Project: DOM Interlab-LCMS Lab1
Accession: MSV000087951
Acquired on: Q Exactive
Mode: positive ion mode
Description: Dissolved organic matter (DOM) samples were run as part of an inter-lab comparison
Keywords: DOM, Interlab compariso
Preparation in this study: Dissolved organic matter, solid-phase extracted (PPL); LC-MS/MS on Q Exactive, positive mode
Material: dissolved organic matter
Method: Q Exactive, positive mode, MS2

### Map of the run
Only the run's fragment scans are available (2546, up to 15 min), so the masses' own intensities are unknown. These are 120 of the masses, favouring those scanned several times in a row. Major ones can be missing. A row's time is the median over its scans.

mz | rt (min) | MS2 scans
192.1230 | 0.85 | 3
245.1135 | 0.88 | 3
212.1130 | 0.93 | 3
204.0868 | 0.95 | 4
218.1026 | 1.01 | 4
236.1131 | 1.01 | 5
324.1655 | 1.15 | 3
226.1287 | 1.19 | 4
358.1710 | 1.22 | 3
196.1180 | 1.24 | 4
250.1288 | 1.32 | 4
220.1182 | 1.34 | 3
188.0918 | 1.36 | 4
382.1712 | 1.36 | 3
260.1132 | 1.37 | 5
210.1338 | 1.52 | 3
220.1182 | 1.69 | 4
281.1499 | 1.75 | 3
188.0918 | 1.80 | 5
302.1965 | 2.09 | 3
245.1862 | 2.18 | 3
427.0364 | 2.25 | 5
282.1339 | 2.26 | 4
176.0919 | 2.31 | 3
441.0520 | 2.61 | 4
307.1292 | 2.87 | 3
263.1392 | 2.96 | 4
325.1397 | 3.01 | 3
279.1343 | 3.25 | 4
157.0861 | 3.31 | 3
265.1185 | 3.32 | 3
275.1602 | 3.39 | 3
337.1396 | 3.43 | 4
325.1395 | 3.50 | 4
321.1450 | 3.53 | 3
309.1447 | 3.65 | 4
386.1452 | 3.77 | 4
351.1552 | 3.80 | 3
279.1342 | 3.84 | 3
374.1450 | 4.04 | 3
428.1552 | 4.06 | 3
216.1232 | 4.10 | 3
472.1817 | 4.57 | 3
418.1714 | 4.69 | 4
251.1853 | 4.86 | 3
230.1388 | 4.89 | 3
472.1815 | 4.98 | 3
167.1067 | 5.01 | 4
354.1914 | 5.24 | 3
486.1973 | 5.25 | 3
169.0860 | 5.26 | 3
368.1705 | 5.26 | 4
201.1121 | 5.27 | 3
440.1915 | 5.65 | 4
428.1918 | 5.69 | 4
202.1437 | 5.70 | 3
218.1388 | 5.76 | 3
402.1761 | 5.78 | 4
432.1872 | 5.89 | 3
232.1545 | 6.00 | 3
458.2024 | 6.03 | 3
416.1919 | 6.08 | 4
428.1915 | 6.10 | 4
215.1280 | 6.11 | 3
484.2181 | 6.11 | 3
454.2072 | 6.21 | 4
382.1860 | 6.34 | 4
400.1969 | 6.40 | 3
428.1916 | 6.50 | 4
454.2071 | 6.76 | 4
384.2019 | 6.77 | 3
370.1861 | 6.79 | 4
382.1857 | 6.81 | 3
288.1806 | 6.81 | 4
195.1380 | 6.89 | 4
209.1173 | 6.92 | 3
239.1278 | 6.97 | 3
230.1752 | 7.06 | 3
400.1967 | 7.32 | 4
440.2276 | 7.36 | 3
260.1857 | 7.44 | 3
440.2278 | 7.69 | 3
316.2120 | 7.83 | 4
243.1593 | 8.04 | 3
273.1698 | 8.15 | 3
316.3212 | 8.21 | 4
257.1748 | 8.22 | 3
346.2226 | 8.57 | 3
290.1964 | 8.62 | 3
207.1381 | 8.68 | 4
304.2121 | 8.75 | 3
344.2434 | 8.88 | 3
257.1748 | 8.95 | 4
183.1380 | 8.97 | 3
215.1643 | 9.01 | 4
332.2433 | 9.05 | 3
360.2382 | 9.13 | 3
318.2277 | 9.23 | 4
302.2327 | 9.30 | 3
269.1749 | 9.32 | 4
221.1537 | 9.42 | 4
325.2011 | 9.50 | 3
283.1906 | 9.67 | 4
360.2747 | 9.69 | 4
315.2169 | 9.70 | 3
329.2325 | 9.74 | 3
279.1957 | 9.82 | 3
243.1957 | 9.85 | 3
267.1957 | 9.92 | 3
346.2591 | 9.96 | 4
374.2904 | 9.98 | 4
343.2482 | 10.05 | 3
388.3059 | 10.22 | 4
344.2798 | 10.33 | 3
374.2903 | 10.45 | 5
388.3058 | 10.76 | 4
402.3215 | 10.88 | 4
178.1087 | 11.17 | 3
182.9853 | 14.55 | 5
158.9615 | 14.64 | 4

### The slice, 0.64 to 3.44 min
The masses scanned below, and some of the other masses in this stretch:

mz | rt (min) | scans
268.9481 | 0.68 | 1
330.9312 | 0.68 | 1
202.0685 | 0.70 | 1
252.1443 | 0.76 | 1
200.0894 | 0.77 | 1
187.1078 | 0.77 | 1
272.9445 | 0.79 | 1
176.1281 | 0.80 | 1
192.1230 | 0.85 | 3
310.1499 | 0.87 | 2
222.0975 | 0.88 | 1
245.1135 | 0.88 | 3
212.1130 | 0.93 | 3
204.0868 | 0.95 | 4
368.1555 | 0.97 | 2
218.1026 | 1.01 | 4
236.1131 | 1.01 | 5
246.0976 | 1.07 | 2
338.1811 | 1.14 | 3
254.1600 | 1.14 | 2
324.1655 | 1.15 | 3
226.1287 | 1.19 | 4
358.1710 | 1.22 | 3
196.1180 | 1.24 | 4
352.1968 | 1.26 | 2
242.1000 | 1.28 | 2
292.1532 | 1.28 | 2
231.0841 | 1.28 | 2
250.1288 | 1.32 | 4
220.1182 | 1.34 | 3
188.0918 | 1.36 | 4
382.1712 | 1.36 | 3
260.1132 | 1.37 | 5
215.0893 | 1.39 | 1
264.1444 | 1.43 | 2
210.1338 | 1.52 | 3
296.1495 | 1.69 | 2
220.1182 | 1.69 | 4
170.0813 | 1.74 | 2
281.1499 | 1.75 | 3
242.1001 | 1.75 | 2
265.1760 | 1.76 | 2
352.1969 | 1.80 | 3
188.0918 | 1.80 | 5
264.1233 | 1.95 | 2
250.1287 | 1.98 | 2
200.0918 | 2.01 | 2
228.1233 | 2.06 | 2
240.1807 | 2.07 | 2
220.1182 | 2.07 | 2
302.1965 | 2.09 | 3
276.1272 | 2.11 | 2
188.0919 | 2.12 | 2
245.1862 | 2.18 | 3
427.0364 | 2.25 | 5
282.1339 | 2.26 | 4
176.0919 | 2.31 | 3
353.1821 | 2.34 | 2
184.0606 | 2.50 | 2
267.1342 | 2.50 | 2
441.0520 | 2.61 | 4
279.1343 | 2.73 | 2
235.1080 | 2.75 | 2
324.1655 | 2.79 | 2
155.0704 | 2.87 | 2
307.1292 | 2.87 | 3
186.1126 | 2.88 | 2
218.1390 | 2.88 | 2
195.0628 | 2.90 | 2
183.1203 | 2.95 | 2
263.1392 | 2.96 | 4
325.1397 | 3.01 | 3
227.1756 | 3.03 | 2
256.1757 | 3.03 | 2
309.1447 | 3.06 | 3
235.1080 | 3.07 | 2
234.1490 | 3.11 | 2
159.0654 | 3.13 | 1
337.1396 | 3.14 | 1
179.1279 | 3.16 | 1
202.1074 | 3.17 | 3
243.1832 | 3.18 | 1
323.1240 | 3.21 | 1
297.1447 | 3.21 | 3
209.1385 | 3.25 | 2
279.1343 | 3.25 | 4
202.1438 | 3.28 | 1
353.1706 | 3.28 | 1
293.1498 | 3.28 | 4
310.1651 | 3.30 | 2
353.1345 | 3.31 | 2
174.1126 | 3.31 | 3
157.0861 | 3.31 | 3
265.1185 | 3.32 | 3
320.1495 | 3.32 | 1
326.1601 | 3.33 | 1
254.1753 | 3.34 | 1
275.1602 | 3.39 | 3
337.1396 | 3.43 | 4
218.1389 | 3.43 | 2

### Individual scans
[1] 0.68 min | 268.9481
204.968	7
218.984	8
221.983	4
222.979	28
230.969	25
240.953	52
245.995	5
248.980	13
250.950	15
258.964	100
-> Likely inorganic or metal-containing ion.

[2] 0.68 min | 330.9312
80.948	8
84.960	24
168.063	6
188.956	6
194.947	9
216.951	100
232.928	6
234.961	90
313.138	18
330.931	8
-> Likely inorganic or metal-containing ion.

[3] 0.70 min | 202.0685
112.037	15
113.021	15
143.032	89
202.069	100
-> Likely formula C6H13NO5 ([M+Na]+, ion C6H13NNaO5+).
Assigned peaks:
  112.037: C3H7NNaO2+ loss of C3H6O3
  113.021: C3H6NaO3+ loss of C3H7NO2
  143.032: C4H8NaO4+ loss of C2H5NO
  202.069: C6H13NNaO5+ precursor

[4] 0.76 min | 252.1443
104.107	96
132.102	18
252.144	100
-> Ion formula probably C10H22NO6+.
Assigned peaks:
  104.107: C5H14NO+ loss of C5H8O5
  132.102: C6H14NO2+ loss of C4H8O4
  252.144: C10H22NO6+ precursor

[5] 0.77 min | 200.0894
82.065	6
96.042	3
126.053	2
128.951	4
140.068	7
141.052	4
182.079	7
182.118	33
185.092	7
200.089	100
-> Losses from the precursor: H2O to 182.079, C2H4O2 to 140.068.

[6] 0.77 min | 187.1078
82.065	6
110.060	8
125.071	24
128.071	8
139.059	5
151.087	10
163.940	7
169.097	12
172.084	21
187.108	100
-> Likely formula C8H14N2O3 ([M+H]+, ion C8H15N2O3+).
Assigned peaks:
  82.065: C5H8N+ loss of C3H7NO3
  110.060: C6H8NO+ loss of C2H7NO2
  125.071: C6H9N2O+ loss of C2H6O2
  128.071: C6H10NO2+ loss of C2H5NO
  151.087: C8H11N2O+ loss of 2 H2O
  169.097: C8H13N2O2+ loss of H2O
  187.108: C8H15N2O3+ precursor

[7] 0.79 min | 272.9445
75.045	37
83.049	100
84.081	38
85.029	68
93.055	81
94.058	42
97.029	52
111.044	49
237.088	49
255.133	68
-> Likely inorganic or metal-containing ion. This scan alone may not settle the call.

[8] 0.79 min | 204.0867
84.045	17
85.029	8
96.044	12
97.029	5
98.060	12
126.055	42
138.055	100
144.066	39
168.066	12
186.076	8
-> The ion is C8H14NO5+. Likely class: Organooxygen compounds. May be an in-source fragment.
Assigned peaks:
  84.045: C4H6NO+ loss of C4H8O4
  85.029: C4H5O2+ loss of C4H9NO3
  96.044: C5H6NO+ loss of C3H8O4
  97.029: C5H5O2+ loss of C3H9NO3
  98.060: C5H8NO+ loss of C3H6O4
  126.055: C6H8NO2+ loss of C2H6O3
  138.055: C7H8NO2+
  144.066: C6H10NO3+ loss of C2H4O2
  168.066: C8H10NO3+ loss of 2 H2O
  186.076: C8H12NO4+ loss of H2O

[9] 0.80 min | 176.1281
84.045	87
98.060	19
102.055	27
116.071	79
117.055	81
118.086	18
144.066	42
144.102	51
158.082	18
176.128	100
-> The ion is C8H18NO3+.
Assigned peaks:
  84.045: C4H6NO+
  98.060: C5H8NO+
  102.055: C4H8NO2+ loss of C4H10O
  116.071: C5H10NO2+ loss of C3H8O
  117.055: C5H9O3+ loss of C3H9N
  118.086: C5H12NO2+ loss of C3H6O
  144.102: C7H14NO2+ loss of CH4O
  176.128: C8H18NO3+ precursor

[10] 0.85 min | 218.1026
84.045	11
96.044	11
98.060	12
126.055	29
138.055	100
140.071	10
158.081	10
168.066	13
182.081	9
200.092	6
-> Tentatively COC1C(CO)OC(O)C(NC(C)=O)C1O or a related isomer (C9H17NO6, [M+H-H2O]+). Likely class: Organooxygen compounds.
Chance of each structure for C9H17NO6 [M+H-H2O]+:
  COC1C(CO)OC(O)C(NC(C)=O)C1O: 0.16
  COC1C(O)C(CO)OC(O)C1NC(C)=O: 0.16
  COCC1OC(O)C(NC(C)=O)C(O)C1O: 0.09
  Methyl 2-acetamido-2-deoxy-glucopyranoside, COC1OC(CO)C(O)C(O)C1NC(C)=O: 0.07
  other: 0.52
Assigned peaks:
  84.045: C4H6NO+ loss of C5H10O4
  96.044: C5H6NO+ loss of C4H10O4
  98.060: C5H8NO+ loss of C4H8O4
  126.055: C6H8NO2+ loss of C3H8O3
  138.055: C7H8NO2+
  140.071: C7H10NO2+ loss of C2H6O3
  158.081: C7H12NO3+ loss of C2H4O2
  168.066: C8H10NO3+
  182.081: C9H12NO3+ loss of 2 H2O
  200.092: C9H14NO4+ loss of H2O

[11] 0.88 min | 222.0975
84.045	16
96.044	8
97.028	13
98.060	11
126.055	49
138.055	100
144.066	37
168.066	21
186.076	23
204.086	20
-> C8H15NO6, seen as [M+H]+. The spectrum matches N-acetylglucosamine, CC(=O)NC1C(O)OC(CO)C(O)C1O (MSI level 2). The spectrum does not separate it from N-Acetyl-D-Mannosamine (CC(O)=NC(C=O)C(O)C(O)C(O)CO).
Assigned peaks:
  84.045: C4H6NO+ loss of C4H10O5
  96.044: C5H6NO+
  97.028: C5H5O2+
  98.060: C5H8NO+ loss of C3H8O5
  126.055: C6H8NO2+
  138.055: C7H8NO2+
  144.066: C6H10NO3+ loss of C2H6O3
  168.066: C8H10NO3+ loss of 3 H2O
  186.076: C8H12NO4+ loss of 2 H2O
  204.086: C8H14NO5+ loss of H2O

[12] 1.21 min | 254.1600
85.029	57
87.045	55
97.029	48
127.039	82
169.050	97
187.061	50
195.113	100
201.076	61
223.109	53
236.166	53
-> Ion formula probably C10H24NO6+. The call may need more than this one scan.

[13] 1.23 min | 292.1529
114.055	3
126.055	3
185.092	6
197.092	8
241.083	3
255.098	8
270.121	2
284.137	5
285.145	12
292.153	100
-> By mass alone: 126.055 C6H8NO2+, 114.055 C5H8NO2+.

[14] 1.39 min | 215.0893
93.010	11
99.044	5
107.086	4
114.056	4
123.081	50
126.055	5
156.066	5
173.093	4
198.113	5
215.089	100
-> Likely formula C8H16O5 ([M+Na]+, ion C8H16NaO5+). Another ion of the same compound would help confirm this.
Assigned peaks:
  99.044: C5H7O2+
  107.086: C8H11+
  123.081: C8H11O+
  215.089: C8H16NaO5+ precursor

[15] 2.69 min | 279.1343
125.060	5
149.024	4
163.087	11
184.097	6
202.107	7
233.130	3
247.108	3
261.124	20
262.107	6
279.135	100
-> Likely formula C14H18N2O4 ([M+H]+, ion C14H19N2O4+).
Assigned peaks:
  125.060: C7H9O2+ loss of C7H10N2O2
  149.024: C8H5O3+ loss of C6H14N2O
  163.087: C9H11N2O+ loss of C5H8O3
  184.097: C9H14NO3+ loss of C5H5NO
  202.107: C9H16NO4+ loss of C5H3N
  233.130: C13H17N2O2+ loss of CH2O2
  247.108: C13H15N2O3+ loss of CH4O
  261.124: C14H17N2O3+ loss of H2O
  262.107: C14H16NO4+ loss of NH3
  279.135: C14H19N2O4+ precursor

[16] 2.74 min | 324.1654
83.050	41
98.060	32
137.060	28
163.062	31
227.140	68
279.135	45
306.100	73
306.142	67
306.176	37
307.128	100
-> By mass alone: 98.060 C5H8NO+, 83.050 C5H7O+.

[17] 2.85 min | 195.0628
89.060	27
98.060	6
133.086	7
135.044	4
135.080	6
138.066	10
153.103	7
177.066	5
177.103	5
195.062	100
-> Likely formula C8H12O4 ([M+Na]+, ion C8H12NaO4+).

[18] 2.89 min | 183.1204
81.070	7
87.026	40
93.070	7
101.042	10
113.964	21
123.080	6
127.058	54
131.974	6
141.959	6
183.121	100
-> Ion formula probably C11H19S+.
Assigned peaks:
  81.070: C6H9+ loss of C5H10S
  87.026: C4H7S+ loss of C7H12
  93.070: C7H9+ loss of C4H10S
  101.042: C5H9S+ loss of C6H10
  127.058: C7H11S+ loss of C4H8
  183.121: C11H19S+ precursor

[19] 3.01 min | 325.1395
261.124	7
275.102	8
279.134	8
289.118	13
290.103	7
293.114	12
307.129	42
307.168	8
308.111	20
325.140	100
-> Likely formula C15H20N2O6 ([M+H]+, ion C15H21N2O6+).
Assigned peaks:
  261.124: C14H17N2O3+ loss of CH2O2 + H2O
  275.102: C14H15N2O4+
  279.134: C14H19N2O4+ loss of CH2O2
  289.118: C15H17N2O4+ loss of 2 H2O
  290.103: C15H16NO5+ loss of H2O + NH3
  293.114: C14H17N2O5+ loss of CH4O
  307.129: C15H19N2O5+ loss of H2O
  325.140: C15H21N2O6+ precursor

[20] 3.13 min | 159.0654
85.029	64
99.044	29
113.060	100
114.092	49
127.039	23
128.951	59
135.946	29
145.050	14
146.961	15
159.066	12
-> Losses from the precursor: CH4O to 127.039, CH2O2 to 113.060, C2H4O2 to 99.044. By mass alone: 145.050 C6H9O4+, 127.039 C6H7O3+, 113.060 C6H9O2+, 99.044 C5H7O2+, 85.029 C4H5O2+.

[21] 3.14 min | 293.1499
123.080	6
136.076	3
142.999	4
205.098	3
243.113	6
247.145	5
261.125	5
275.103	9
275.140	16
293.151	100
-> The ion is C15H21N2O4+.
Chance of each structure for C15H20N2O4 [M+H]+:
  Epiderstatin, CC1CC(C)C(O)=NC1=CC(=O)CC1CC(=O)N=C(O)C1: 0.14
  other: 0.86
Assigned peaks:
  123.080: C8H11O+ loss of C7H10N2O3
  136.076: C8H10NO+ loss of C7H11NO3
  205.098: C11H13N2O2+ loss of C4H8O2
  243.113: C14H15N2O2+
  247.145: C14H19N2O2+ loss of CH2O2
  261.125: C14H17N2O3+ loss of CH4O
  275.140: C15H19N2O3+ loss of H2O
  293.151: C15H21N2O4+ precursor

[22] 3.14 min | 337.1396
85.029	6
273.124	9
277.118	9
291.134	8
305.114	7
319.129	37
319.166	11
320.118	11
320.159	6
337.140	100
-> The ion is C16H21N2O6+.
Assigned peaks:
  85.029: C4H5O2+
  273.124: C15H17N2O3+ loss of CH2O2 + H2O
  277.118: C14H17N2O4+ loss of C2H4O2
  291.134: C15H19N2O4+ loss of CH2O2
  305.114: C15H17N2O5+ loss of CH4O
  319.129: C16H19N2O5+ loss of H2O
  337.140: C16H21N2O6+ precursor

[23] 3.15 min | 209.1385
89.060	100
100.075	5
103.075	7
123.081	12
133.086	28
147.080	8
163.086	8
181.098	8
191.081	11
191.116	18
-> Likely formula C9H20O5 ([M+H]+, ion C9H21O5+). Likely class: Organooxygen compounds.
Assigned peaks:
  89.060: C4H9O2+ loss of C5H12O3
  103.075: C5H11O2+ loss of C4H10O3
  123.081: C8H11O+
  133.086: C6H13O3+ loss of C3H8O2

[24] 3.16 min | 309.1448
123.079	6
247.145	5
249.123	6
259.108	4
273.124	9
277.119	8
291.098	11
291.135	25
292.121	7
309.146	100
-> The ion is C15H21N2O5+.
Assigned peaks:
  247.145: C14H19N2O2+ loss of CH2O3
  249.123: C13H17N2O3+ loss of C2H4O2
  259.108: C14H15N2O3+
  273.124: C15H17N2O3+ loss of 2 H2O
  277.119: C14H17N2O4+ loss of CH4O
  291.135: C15H19N2O4+ loss of H2O
  309.146: C15H21N2O5+ precursor

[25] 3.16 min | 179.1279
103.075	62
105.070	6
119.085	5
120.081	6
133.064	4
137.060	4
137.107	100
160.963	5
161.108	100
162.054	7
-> Ion formula probably C8H19O4+. Some main peaks are unassigned, so the spectrum may be mixed.

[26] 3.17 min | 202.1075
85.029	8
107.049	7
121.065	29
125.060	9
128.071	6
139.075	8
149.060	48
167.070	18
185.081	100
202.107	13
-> The ion is C9H16NO4+. May be an in-source fragment.
Assigned peaks:
  85.029: C4H5O2+ loss of C5H11NO2
  107.049: C7H7O+
  121.065: C8H9O+
  125.060: C7H9O2+ loss of C2H7NO2
  128.071: C6H10NO2+ loss of C3H6O2
  139.075: C8H11O2+ loss of CH5NO2
  149.060: C9H9O2+ loss of 2 H2O + NH3
  167.070: C9H11O3+ loss of H2O + NH3
  185.081: C9H13O4+ loss of NH3
  202.107: C9H16NO4+ precursor

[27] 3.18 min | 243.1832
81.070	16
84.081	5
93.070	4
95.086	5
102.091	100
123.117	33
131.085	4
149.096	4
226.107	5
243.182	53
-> By mass alone: 123.117 C9H15+, 102.091 C5H12NO+, 84.081 C5H10N+, 81.070 C6H9+.

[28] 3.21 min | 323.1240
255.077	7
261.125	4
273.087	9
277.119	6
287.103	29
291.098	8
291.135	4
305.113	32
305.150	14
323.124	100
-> Likely formula C15H18N2O6 ([M+H]+, ion C15H19N2O6+).
Assigned peaks:
  255.077: C14H11N2O3+
  273.087: C14H13N2O4+
  277.119: C14H17N2O4+ loss of CH2O2
  287.103: C15H15N2O4+ loss of 2 H2O
  291.098: C14H15N2O5+ loss of CH4O
  305.113: C15H17N2O5+ loss of H2O
  323.124: C15H19N2O6+ precursor

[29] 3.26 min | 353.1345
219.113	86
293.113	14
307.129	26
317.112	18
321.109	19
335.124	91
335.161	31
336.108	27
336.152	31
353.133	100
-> Ion formula probably C16H21N2O7+. This scan alone may not settle the call.
Assigned peaks:
  219.113: C12H15N2O2+ loss of C4H6O5
  293.113: C14H17N2O5+ loss of C2H4O2
  307.129: C15H19N2O5+ loss of CH2O2
  321.109: C15H17N2O6+ loss of CH4O
  335.124: C16H19N2O6+ loss of H2O
  336.108: C16H18NO7+ loss of NH3
  353.133: C16H21N2O7+ precursor

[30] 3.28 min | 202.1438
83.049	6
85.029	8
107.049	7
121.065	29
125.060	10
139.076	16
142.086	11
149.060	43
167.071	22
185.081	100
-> Ion formula probably C10H20NO3+. Some main peaks are unassigned, so the spectrum may be mixed.

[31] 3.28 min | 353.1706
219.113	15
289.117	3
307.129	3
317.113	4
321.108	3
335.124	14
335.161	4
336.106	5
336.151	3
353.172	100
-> Losses from the precursor: H2O to 335.161, C2H6O to 307.129.

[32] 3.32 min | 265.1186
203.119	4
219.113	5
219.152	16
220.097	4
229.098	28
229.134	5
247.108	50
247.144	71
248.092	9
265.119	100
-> The ion is C13H17N2O4+.

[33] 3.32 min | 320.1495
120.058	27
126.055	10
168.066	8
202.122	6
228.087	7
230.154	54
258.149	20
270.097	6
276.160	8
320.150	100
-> Ion formula probably C17H22NO5+. This scan alone may not settle the call.
Assigned peaks:
  120.058: C8H8O+•
  126.055: C6H8NO2+ loss of C11H14O3
  168.066: C8H10NO3+ loss of C9H12O2
  202.122: C13H16NO+ loss of C4H6O4
  228.087: C10H14NO5+ loss of C7H8
  230.154: C15H20NO+ loss of C2H2O4
  258.149: C16H20NO2+ loss of CH2O3
  276.160: C16H22NO3+ loss of CO2
  320.150: C17H22NO5+ precursor

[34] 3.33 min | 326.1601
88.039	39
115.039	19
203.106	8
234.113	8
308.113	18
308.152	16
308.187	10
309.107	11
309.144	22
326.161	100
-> Likely formula C16H23NO6 ([M+H]+, ion C16H24NO6+).
Assigned peaks:
  88.039: C3H6NO2+
  115.039: C5H7O3+
  203.106: C13H15O2+ loss of C3H9NO4
  234.113: C13H16NO3+ loss of C3H8O3
  326.161: C16H24NO6+ precursor

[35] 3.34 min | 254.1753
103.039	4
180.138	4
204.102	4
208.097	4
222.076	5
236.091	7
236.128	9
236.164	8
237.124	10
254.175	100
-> Losses from the precursor: H2O to 236.164. By mass alone: 103.039 C4H7O3+.

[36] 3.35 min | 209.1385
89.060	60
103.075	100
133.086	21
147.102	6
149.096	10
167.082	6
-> [M+H]+ of C9H20O5, probably COCCOCCOCCOCCO.
Chance of each structure for C9H20O5 [M+H]+:
  COCCOCCOCCOCCO: 0.81
  other: 0.19
Assigned peaks:
  89.060: C4H9O2+ loss of C5H12O3
  103.075: C5H11O2+ loss of C4H10O3
  133.086: C6H13O3+ loss of C3H8O2
  147.102: C7H15O3+ loss of C2H6O2

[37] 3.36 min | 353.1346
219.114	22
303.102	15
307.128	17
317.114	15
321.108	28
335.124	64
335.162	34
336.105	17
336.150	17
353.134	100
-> Ion formula probably C16H21N2O7+.
Assigned peaks:
  317.114: C16H17N2O5+ loss of 2 H2O
  321.108: C15H17N2O6+ loss of CH4O
  335.124: C16H19N2O6+ loss of H2O
  353.134: C16H21N2O7+ precursor

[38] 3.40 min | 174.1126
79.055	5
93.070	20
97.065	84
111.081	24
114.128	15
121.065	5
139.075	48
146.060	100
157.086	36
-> Likely formula C8H12O3 ([M+NH4]+, ion C8H16NO3+).
Assigned peaks:
  79.055: C6H7+
  93.070: C7H9+
  97.065: C6H9O+ loss of C2H7NO2
  111.081: C7H11O+ loss of CH5NO2
  121.065: C8H9O+ loss of 2 H2O + NH3
  139.075: C8H11O2+ loss of H2O + NH3
  157.086: C8H13O3+ loss of NH3

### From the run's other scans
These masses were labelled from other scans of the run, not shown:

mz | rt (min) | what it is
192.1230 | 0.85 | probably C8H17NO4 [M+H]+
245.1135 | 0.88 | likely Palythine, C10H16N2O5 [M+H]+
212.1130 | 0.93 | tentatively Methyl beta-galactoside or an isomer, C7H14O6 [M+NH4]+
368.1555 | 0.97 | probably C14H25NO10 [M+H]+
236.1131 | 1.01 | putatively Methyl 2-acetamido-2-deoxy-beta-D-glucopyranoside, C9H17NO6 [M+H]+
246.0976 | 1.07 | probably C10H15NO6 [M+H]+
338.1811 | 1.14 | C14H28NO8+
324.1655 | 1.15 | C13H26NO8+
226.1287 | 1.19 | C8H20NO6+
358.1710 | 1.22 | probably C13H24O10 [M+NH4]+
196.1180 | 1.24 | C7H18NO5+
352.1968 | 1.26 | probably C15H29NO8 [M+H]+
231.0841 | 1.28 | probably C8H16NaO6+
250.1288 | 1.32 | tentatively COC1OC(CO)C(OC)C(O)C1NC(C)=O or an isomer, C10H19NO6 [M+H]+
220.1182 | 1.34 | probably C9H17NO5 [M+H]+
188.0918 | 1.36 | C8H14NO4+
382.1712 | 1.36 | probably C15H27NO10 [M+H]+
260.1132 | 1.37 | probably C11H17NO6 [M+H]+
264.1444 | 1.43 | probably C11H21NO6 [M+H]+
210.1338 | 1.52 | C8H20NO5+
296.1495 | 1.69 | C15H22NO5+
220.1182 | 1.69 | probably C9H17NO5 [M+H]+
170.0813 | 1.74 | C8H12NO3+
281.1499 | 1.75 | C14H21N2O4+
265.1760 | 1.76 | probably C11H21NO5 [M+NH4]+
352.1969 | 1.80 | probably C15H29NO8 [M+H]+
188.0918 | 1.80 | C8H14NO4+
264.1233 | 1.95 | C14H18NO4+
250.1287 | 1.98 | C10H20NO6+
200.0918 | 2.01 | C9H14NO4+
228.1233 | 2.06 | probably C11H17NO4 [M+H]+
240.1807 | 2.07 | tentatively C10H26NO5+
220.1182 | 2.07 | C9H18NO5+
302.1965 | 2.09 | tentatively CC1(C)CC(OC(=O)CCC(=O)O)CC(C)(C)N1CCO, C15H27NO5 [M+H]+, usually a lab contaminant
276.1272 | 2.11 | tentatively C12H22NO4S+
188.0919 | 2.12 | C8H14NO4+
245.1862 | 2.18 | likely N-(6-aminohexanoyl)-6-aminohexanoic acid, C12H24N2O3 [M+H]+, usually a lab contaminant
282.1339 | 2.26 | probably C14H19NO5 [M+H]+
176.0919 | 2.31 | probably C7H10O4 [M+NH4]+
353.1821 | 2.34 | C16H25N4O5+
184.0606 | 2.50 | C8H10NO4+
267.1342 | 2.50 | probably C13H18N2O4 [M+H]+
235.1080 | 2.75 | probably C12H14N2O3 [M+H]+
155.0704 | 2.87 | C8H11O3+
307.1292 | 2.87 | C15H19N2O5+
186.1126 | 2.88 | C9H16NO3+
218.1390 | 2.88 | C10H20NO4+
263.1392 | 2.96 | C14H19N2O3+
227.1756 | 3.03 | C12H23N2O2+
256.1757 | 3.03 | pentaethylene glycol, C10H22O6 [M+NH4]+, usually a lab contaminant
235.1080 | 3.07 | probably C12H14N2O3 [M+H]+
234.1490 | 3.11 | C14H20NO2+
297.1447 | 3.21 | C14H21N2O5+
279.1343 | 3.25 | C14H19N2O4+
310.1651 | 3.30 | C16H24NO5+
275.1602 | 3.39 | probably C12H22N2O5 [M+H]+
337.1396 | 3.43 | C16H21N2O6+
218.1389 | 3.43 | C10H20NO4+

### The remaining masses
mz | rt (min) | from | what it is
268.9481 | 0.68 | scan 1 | probably an inorganic or metal-containing ion
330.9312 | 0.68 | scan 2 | probably an inorganic or metal-containing ion
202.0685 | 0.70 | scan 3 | probably C6H13NO5 [M+Na]+
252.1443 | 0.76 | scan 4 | tentatively C10H22NO6+
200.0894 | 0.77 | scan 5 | not assigned
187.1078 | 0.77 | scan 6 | probably C8H14N2O3 [M+H]+
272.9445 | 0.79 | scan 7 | probably an inorganic or metal-containing ion
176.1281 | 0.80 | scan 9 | C8H18NO3+
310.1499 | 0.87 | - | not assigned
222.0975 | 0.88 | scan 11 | putatively N-acetylglucosamine or an isomer, C8H15NO6 [M+H]+
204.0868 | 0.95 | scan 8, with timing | probably [M+H-H2O]+ of the molecule that gives 222.0975 (putatively N-acetylglucosamine or an isomer)
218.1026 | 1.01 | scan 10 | tentatively COC1C(CO)OC(O)C(NC(C)=O)C1O or an isomer, C9H17NO6 [M+H-H2O]+
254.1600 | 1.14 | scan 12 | tentatively C10H24NO6+
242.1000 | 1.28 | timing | probably [M+Na]+ of the molecule that gives 220.1182 (C9H17NO5)
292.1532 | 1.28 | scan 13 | not assigned
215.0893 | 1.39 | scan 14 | probably C8H16O5 [M+Na]+
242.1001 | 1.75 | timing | probably [M+Na]+ of the molecule that gives 220.1182 (C9H17NO5)
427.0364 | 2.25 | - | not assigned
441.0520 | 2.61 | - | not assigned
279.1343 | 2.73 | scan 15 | probably C14H18N2O4 [M+H]+
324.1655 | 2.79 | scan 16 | not assigned
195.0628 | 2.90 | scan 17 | probably C8H12O4 [M+Na]+
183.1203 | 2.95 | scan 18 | tentatively C11H19S+
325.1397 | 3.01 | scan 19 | probably C15H20N2O6 [M+H]+
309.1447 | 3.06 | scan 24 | C15H21N2O5+
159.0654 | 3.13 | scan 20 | not assigned
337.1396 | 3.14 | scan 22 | C16H21N2O6+
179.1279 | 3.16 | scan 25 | tentatively C8H19O4+ (the spectrum may be mixed)
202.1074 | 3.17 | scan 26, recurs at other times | C9H16NO4+ (perhaps background, or a peak's tail)
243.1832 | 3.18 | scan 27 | not assigned
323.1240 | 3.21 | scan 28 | probably C15H18N2O6 [M+H]+
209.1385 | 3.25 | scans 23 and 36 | likely COCCOCCOCCOCCO, C9H20O5 [M+H]+, usually a lab contaminant
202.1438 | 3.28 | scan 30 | tentatively C10H20NO3+ (the spectrum may be mixed)
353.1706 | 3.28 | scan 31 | not assigned
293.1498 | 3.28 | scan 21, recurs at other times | C15H21N2O4+ (perhaps background, or a peak's tail)
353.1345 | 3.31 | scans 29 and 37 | tentatively C16H21N2O7+
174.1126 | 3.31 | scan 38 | probably C8H12O3 [M+NH4]+
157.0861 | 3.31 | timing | probably [M+H]+ of the molecule that gives 174.1126 (C8H12O3)
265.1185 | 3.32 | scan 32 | probably C13H17N2O4+
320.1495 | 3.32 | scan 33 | tentatively C17H22NO5+
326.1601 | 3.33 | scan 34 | probably C16H23NO6 [M+H]+
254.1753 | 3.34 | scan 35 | not assigned

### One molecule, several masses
- At 0.88 min, 2 masses probably come from one molecule, putatively N-acetylglucosamine or an isomer (C8H15NO6): 222.0975 [M+H]+ and 204.0868 [M+H-H2O]+.
- At 1.34 min, 2 masses probably come from one molecule, C9H17NO5: 220.1182 [M+H]+ and 242.1000 [M+Na]+.
- At 1.69 min, 2 masses probably come from one molecule, C9H17NO5: 220.1182 [M+H]+ and 242.1001 [M+Na]+.
- At 3.31 min, 2 masses probably come from one molecule, C8H12O3: 174.1126 [M+NH4]+ and 157.0861 [M+H]+.